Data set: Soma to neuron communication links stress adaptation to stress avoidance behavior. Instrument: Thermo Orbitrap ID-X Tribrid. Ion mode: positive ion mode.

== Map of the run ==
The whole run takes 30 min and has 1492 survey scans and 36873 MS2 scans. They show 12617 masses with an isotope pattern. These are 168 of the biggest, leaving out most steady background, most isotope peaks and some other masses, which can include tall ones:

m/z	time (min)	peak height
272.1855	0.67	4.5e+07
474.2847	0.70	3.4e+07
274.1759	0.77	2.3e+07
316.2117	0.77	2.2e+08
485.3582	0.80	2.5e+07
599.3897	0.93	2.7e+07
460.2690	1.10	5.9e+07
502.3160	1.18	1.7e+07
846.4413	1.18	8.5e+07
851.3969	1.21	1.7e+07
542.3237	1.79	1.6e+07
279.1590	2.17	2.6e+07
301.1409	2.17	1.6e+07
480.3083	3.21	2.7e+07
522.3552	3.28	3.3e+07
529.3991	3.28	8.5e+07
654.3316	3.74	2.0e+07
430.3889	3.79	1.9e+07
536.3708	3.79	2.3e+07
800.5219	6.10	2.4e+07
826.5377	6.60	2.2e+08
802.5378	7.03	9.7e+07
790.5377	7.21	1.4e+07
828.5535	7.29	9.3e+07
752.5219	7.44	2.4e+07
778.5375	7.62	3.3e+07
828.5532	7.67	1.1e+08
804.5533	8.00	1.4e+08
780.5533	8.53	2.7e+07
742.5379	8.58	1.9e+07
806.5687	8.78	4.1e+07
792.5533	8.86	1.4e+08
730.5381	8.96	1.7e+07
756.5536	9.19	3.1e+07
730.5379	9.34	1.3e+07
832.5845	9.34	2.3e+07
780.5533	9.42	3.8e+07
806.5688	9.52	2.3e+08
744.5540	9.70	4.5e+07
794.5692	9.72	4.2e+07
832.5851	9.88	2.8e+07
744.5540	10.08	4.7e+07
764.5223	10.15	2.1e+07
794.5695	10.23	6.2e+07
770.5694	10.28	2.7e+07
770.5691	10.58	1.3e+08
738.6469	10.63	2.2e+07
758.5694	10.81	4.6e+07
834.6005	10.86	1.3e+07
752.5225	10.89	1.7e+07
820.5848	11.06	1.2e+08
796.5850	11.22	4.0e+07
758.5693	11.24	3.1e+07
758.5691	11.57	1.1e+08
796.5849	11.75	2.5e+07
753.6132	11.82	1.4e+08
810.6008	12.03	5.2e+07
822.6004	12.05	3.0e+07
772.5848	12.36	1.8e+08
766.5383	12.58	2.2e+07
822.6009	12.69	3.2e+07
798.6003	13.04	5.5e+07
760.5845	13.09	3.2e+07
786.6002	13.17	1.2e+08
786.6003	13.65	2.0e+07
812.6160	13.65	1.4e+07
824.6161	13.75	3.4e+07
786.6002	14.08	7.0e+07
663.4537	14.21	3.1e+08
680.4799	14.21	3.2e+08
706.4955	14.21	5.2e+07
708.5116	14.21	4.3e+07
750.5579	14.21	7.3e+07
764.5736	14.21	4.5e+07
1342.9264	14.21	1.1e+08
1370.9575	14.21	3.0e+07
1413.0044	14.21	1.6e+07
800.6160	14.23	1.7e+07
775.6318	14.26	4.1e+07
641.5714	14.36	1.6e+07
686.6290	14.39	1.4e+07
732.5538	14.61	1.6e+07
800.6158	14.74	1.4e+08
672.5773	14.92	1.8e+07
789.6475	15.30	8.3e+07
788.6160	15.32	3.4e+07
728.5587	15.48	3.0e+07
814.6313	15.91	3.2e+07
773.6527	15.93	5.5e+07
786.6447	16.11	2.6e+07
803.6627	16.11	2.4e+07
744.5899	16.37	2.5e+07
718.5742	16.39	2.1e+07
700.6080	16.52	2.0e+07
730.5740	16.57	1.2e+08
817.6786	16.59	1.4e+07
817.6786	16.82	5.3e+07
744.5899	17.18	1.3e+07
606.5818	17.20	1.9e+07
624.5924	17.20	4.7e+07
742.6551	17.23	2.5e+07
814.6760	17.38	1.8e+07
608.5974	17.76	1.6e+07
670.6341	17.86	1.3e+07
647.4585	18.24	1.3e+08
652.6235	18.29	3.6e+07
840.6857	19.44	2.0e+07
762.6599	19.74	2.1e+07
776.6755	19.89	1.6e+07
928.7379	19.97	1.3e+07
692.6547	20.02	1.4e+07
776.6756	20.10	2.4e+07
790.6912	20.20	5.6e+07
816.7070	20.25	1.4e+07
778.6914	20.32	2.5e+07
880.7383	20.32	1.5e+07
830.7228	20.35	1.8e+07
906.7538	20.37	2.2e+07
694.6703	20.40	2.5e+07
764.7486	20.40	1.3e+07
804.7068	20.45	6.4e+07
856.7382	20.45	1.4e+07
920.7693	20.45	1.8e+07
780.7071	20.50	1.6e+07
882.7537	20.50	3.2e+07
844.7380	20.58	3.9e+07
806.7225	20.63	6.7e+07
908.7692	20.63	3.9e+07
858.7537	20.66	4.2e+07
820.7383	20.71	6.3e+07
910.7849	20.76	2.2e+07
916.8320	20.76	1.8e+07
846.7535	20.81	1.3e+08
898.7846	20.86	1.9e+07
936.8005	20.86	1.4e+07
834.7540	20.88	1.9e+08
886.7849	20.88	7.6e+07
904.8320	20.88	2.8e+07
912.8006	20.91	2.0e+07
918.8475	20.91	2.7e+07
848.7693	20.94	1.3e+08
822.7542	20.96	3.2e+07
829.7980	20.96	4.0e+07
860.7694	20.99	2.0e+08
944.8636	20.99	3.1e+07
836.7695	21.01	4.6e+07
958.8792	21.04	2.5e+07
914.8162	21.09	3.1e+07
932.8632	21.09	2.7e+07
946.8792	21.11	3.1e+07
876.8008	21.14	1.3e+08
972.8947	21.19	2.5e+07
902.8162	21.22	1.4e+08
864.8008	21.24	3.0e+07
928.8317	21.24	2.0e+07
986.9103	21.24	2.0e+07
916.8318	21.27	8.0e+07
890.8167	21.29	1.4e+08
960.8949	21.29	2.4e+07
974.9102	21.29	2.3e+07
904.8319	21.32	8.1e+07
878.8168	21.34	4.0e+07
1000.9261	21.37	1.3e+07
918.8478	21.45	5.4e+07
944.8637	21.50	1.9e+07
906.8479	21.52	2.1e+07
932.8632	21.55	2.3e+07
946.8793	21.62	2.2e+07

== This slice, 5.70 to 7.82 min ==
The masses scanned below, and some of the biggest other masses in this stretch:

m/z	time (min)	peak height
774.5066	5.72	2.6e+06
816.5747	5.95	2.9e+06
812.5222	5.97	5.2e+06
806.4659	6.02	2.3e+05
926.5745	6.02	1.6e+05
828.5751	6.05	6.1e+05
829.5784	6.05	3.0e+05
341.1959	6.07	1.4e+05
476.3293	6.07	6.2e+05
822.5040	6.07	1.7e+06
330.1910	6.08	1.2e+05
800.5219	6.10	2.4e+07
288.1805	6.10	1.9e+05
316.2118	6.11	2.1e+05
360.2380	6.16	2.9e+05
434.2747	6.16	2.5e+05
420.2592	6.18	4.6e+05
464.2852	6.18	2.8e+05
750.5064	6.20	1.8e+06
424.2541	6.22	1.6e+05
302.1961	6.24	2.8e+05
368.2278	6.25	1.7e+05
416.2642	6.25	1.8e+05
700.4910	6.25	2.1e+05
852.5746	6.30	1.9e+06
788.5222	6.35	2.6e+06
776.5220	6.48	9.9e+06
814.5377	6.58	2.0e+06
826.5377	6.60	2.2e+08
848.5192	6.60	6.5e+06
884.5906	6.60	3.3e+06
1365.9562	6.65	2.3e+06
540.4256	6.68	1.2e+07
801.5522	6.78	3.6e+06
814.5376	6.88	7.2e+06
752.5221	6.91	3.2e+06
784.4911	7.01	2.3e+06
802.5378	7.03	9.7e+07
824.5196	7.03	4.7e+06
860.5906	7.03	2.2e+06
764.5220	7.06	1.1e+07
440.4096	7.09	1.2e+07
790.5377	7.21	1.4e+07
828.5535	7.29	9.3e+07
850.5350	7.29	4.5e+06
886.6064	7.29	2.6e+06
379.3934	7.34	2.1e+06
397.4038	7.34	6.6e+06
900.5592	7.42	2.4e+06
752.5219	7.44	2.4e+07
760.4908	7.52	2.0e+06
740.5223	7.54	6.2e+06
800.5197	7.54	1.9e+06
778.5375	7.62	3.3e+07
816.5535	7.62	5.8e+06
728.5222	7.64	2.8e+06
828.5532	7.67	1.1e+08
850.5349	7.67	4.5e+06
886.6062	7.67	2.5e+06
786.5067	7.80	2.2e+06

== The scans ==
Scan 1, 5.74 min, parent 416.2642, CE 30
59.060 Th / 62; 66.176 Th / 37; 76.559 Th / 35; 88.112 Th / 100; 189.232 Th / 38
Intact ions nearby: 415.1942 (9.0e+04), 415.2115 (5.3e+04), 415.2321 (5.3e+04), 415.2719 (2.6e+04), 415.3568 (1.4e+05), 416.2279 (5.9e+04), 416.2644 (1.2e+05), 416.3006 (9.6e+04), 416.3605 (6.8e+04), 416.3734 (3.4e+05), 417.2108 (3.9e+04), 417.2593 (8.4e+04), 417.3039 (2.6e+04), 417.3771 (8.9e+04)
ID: Best ion formula, uncertain: C21H38NO7+. Another ion of the same compound would help confirm this. Some main peaks are unassigned, so the spectrum may be mixed. The spectrum may be mixed.

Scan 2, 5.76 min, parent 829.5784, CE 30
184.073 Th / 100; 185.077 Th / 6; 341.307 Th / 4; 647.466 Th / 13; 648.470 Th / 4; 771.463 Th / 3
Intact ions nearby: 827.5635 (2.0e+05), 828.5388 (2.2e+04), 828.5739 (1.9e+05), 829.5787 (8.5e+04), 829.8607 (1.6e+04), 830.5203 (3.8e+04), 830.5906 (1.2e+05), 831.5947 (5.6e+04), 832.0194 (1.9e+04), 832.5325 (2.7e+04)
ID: Best ion formula, uncertain: C45H83NO10P+. The selected precursor is its M+1 isotope peak.

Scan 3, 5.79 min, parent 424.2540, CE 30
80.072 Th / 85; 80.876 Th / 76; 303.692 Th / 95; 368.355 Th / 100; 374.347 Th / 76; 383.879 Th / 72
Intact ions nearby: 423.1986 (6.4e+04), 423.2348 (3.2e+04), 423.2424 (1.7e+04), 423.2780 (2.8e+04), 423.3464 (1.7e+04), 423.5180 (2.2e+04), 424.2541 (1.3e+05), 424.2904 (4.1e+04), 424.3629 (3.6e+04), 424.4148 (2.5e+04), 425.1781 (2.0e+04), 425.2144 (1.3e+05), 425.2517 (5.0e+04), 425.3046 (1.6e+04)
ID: Best ion formula, uncertain: C19H38NO9+. Another ion of the same compound would help confirm this. Some main peaks are unassigned, so the spectrum may be mixed. The spectrum may be mixed.

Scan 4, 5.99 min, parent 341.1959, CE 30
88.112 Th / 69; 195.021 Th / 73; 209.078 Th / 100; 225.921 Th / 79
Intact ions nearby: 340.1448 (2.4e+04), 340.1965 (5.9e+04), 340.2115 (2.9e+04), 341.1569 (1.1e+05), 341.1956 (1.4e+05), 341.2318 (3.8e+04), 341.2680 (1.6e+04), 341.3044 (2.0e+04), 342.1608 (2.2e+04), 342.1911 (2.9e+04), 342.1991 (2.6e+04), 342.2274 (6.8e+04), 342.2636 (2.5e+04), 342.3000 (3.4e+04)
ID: Best ion formula, uncertain: C18H29O6+. Another ion of the same compound would help confirm this. Some main peaks are unassigned, so the spectrum may be mixed. The spectrum may be mixed.

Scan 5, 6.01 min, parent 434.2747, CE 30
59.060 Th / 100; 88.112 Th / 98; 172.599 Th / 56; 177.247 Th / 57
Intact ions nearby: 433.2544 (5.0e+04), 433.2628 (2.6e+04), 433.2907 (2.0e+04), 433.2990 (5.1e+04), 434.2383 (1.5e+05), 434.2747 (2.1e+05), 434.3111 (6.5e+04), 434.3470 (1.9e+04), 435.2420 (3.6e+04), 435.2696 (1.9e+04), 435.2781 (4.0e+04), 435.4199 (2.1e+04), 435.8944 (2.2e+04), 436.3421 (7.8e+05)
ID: Best ion formula, uncertain: C21H40NO8+. This scan alone may not settle the call. Some main peaks are unassigned, so the spectrum may be mixed. The spectrum may be mixed.

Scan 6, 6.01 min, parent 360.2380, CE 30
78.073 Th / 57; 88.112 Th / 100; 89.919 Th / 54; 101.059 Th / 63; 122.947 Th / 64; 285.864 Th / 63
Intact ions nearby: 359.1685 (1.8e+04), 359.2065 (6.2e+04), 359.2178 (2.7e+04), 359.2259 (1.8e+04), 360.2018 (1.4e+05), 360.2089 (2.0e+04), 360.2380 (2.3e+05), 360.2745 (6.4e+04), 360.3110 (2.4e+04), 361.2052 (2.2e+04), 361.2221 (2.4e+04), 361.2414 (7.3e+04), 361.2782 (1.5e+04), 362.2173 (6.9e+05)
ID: Best ion formula, uncertain: C18H34NO6+. This scan alone may not settle the call. Some main peaks are unassigned, so the spectrum may be mixed. The spectrum may be mixed.

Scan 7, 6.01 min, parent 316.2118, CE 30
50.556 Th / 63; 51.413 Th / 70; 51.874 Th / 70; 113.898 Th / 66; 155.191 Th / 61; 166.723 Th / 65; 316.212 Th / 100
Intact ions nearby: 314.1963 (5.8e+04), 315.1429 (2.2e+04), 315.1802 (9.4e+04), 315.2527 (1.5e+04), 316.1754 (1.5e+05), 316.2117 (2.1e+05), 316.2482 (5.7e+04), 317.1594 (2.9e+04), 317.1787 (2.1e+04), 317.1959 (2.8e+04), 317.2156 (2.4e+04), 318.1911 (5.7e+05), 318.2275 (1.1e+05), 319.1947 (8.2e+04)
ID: Best ion formula, uncertain: C16H30NO5+. This scan alone may not settle the call. Some main peaks are unassigned, so the spectrum may be mixed.

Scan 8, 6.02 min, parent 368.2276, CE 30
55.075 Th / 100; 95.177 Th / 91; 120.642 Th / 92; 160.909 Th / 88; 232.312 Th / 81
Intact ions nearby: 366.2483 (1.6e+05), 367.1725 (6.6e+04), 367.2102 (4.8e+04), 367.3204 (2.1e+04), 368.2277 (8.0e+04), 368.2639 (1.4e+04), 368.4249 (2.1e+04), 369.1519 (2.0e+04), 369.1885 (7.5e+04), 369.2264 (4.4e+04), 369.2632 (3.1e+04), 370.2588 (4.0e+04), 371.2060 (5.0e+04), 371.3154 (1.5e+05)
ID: Best ion formula, uncertain: C16H34NO8+. Another ion of the same compound would help confirm this. Some main peaks are unassigned, so the spectrum may be mixed.

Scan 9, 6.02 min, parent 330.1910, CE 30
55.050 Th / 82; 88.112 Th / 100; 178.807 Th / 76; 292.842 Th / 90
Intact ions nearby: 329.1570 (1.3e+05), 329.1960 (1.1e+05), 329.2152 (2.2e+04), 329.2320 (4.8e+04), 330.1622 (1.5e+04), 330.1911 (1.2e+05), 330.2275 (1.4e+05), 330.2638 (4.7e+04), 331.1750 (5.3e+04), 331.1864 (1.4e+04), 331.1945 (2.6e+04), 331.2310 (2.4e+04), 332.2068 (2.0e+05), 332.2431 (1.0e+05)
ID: Best ion formula, uncertain: C16H28NO6+. Some main peaks are unassigned, so the spectrum may be mixed. The spectrum may be mixed.

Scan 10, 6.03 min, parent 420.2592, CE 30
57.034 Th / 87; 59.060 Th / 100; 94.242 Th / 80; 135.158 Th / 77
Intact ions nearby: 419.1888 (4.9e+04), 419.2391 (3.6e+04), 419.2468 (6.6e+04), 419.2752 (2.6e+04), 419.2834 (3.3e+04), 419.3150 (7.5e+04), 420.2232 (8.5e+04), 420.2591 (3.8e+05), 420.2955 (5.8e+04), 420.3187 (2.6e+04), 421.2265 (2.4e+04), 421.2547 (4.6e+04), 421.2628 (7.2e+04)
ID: Best ion formula, uncertain: C20H38NO8+. This scan alone may not settle the call. Some main peaks are unassigned, so the spectrum may be mixed.

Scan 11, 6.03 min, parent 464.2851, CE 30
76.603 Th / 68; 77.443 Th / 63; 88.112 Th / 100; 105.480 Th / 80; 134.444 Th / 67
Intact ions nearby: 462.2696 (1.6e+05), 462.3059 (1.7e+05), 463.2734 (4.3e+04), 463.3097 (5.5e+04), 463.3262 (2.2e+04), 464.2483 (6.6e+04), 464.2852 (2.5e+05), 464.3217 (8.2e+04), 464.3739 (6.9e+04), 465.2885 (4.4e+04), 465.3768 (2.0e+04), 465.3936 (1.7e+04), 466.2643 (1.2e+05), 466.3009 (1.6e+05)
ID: Composition C22H42NO9+; not identified further. Another ion of the same compound would help confirm this. Some main peaks are unassigned, so the spectrum may be mixed.

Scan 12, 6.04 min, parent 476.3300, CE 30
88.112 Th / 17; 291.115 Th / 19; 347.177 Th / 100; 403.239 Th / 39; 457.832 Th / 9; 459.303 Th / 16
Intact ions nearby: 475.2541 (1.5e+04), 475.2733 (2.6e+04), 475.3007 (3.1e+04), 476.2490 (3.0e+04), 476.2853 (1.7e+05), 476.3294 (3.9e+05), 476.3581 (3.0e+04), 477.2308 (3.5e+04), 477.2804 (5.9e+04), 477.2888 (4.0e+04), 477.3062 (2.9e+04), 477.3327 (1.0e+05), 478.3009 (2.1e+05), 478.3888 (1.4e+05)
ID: [M+NH4]+ of C28H43O3P; best candidate, uncertain: bis(2,4-ditert-butylphenyl) hydrogen phosphite, CC(C)(C)c1ccc(OP(O)Oc2ccc(C(C)(C)C)cc2C(C)(C)C)c(C(C)(C)C)c1. Likely class: Benzene and substituted derivatives.
Ranked candidates for C28H43O3P [M+NH4]+: bis(2,4-ditert-butylphenyl) hydrogen phosphite, CC(C)(C)c1ccc(OP(O)Oc2ccc(C(C)(C)C)cc2C(C)(C)C)c(C(C)(C)C)c1, p=54%; other, p=46%
Assigned peaks: 347.177 C20H28O3P+; 403.239 C24H36O3P+ (C4H11N lost)

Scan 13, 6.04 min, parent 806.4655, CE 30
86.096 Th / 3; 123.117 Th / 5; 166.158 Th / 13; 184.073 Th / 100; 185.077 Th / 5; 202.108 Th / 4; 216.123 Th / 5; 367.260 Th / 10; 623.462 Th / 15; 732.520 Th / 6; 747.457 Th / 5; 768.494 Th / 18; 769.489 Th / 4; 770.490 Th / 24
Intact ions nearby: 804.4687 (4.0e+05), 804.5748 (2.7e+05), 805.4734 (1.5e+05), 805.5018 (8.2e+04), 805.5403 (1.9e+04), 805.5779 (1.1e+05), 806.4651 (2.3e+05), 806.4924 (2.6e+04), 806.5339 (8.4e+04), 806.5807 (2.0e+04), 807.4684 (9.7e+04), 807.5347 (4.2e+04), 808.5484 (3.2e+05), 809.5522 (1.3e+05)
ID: Small ions: 166.158 C11H20N+, 123.117 C9H15+. Formula: undetermined. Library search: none.

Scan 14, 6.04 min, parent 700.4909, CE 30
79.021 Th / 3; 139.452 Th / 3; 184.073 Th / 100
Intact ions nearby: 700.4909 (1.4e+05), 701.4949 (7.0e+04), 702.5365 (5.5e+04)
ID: Probably PC 30:3, C38H70NO8P, as [M+H]+. This scan alone may not settle the call.
Assigned peaks: 184.073 C5H15NO4P+

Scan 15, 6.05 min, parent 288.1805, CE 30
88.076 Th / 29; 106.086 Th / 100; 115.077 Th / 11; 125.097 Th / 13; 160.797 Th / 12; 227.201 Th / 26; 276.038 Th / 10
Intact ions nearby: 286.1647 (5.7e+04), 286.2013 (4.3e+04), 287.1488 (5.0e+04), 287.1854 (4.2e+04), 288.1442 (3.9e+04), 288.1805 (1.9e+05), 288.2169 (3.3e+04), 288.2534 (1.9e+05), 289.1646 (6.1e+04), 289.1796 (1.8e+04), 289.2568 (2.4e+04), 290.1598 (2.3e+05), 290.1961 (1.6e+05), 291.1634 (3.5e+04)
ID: Composition C14H26NO5+; not identified further. This scan alone may not settle the call. The spectrum may be mixed.
Assigned peaks: 88.076 C4H10NO+; 106.086 C4H12NO2+

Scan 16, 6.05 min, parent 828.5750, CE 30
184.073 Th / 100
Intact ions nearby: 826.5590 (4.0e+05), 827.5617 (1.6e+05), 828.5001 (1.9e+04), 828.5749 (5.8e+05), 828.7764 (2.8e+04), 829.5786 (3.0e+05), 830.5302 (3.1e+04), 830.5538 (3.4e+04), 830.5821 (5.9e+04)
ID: Best ion formula, uncertain: C45H83NO10P+.
Assigned peaks: 184.073 C5H15NO4P+

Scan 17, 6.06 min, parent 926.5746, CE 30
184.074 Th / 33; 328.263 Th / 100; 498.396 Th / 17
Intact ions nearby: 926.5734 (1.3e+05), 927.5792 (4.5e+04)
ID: Best ion formula, uncertain: C49H85NO13P+.
Assigned peaks: 184.074 C5H15NO4P+; 328.263 C22H34NO+

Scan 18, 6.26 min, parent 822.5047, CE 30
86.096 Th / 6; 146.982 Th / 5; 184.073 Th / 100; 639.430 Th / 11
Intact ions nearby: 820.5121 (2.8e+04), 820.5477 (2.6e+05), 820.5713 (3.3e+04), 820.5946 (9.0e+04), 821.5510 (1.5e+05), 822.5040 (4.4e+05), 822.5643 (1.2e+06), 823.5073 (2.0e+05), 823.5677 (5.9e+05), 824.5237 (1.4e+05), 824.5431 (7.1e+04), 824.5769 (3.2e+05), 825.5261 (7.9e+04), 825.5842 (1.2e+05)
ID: Composition C46H74NNaO8P+; not identified further. Likely class: Glycerophospholipids.
Assigned peaks: 86.096 C5H12N+; 146.982 C2H5NaO4P+

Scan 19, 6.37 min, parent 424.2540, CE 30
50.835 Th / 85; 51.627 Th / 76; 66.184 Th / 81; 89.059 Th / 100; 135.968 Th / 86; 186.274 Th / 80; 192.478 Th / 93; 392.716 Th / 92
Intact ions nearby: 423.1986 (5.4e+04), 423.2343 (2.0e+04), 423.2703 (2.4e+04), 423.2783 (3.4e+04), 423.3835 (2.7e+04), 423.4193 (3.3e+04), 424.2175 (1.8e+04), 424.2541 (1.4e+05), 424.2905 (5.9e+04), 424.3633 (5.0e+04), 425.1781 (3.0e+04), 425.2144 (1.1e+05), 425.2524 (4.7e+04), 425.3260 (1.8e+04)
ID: Best ion formula, uncertain: C19H38NO9+. Another ion of the same compound would help confirm this. Some main peaks are unassigned, so the spectrum may be mixed. The spectrum may be mixed.

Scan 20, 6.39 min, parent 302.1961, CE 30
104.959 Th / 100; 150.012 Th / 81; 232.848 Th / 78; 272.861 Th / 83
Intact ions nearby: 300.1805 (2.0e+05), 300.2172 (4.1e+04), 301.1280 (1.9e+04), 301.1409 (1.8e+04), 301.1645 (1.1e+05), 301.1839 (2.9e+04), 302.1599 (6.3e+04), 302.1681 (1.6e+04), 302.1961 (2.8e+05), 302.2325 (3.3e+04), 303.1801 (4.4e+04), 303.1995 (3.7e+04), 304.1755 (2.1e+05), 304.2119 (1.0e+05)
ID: Best ion formula, uncertain: C15H28NO5+. Some main peaks are unassigned, so the spectrum may be mixed.

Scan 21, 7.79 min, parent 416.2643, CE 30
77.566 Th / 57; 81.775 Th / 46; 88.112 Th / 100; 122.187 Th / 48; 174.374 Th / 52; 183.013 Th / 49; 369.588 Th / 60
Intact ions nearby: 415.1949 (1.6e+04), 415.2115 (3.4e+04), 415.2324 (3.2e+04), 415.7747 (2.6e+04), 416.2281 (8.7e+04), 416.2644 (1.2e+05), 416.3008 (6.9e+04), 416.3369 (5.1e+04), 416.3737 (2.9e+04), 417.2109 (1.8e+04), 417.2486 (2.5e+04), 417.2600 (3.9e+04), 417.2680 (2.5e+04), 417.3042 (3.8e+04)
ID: Best ion formula, uncertain: C21H38NO7+. Another ion of the same compound would help confirm this. Some main peaks are unassigned, so the spectrum may be mixed. The spectrum may be mixed.

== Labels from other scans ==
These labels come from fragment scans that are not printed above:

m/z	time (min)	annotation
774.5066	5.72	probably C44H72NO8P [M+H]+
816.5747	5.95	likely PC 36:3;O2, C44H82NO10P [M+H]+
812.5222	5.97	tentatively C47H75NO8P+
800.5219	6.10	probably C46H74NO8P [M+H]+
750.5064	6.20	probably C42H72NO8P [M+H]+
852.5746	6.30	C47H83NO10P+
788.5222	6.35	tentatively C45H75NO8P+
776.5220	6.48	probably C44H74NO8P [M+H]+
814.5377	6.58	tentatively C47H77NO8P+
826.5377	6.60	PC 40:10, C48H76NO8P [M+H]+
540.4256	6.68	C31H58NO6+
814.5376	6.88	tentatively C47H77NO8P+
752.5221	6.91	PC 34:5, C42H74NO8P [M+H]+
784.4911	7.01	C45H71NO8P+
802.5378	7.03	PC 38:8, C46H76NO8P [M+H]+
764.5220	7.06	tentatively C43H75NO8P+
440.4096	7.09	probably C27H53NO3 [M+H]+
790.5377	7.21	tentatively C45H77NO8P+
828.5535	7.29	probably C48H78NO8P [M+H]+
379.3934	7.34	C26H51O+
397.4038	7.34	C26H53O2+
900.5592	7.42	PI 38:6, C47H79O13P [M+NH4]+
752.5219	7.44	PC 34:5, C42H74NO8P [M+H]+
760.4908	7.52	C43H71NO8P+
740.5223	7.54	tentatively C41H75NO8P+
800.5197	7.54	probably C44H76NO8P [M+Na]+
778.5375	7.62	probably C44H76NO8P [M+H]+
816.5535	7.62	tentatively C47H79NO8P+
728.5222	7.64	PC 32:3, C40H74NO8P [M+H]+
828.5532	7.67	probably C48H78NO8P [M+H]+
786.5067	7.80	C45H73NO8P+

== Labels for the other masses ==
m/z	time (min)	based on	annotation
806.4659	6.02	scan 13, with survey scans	probably an isotope peak of 804.4688
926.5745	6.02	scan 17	tentatively C49H85NO13P+
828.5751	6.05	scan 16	tentatively C45H83NO10P+
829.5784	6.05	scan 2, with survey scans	probably an isotope peak of 828.5751
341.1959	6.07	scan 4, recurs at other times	tentatively C18H29O6+ (the spectrum may be mixed) (perhaps background, or a peak's tail)
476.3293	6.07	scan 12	tentatively bis(2,4-ditert-butylphenyl) hydrogen phosphite, C28H43O3P [M+NH4]+, usually a lab contaminant
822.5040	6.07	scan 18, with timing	probably [M+Na]+ of the molecule that gives 800.5219 (C46H74NO8P)
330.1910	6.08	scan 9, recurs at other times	tentatively C16H28NO6+ (the spectrum may be mixed) (perhaps background, or a peak's tail)
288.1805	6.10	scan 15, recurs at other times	probably C14H26NO5+ (the spectrum may be mixed) (perhaps background, or a peak's tail)
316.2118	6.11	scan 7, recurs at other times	tentatively C16H30NO5+ (the spectrum may be mixed) (perhaps background, or a peak's tail)
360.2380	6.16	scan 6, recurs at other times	tentatively C18H34NO6+ (the spectrum may be mixed) (perhaps background, or a peak's tail)
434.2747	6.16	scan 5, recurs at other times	tentatively C21H40NO8+ (the spectrum may be mixed) (perhaps background, or a peak's tail)
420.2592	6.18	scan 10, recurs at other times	tentatively C20H38NO8+ (the spectrum may be mixed) (perhaps background, or a peak's tail)
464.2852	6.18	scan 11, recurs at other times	probably C22H42NO9+ (the spectrum may be mixed) (perhaps background, or a peak's tail)
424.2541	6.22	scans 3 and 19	tentatively C19H38NO9+ (the spectrum may be mixed)
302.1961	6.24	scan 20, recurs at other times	tentatively C15H28NO5+ (the spectrum may be mixed) (perhaps background, or a peak's tail)
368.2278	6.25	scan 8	tentatively C16H34NO8+ (the spectrum may be mixed)
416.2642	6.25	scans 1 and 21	tentatively C21H38NO7+ (the spectrum may be mixed)
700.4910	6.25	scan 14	likely PC 30:3, C38H70NO8P [M+H]+
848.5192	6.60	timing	probably [M+Na]+ of the molecule that gives 826.5377 (PC 40:10)
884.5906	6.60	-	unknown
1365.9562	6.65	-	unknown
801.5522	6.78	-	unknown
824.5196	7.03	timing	probably [M+Na]+ of the molecule that gives 802.5378 (PC 38:8)
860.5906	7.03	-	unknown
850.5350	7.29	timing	probably [M+Na]+ of the molecule that gives 828.5535 (C48H78NO8P)
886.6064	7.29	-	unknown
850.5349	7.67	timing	probably [M+Na]+ of the molecule that gives 828.5532 (C48H78NO8P)
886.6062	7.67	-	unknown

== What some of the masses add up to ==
- At 6.10 min, 2 masses probably come from one molecule, C46H74NO8P: 800.5219 [M+H]+ and 822.5040 [M+Na]+.
- At 6.60 min, 2 masses probably come from one molecule, PC 40:10 (C48H76NO8P): 826.5377 [M+H]+ and 848.5192 [M+Na]+.
- At 7.03 min, 2 masses probably come from one molecule, PC 38:8 (C46H76NO8P): 802.5378 [M+H]+ and 824.5196 [M+Na]+.
- At 7.29 min, 2 masses probably come from one molecule, C48H78NO8P: 828.5535 [M+H]+ and 850.5350 [M+Na]+.
- At 7.67 min, 2 masses probably come from one molecule, C48H78NO8P: 828.5532 [M+H]+ and 850.5349 [M+Na]+.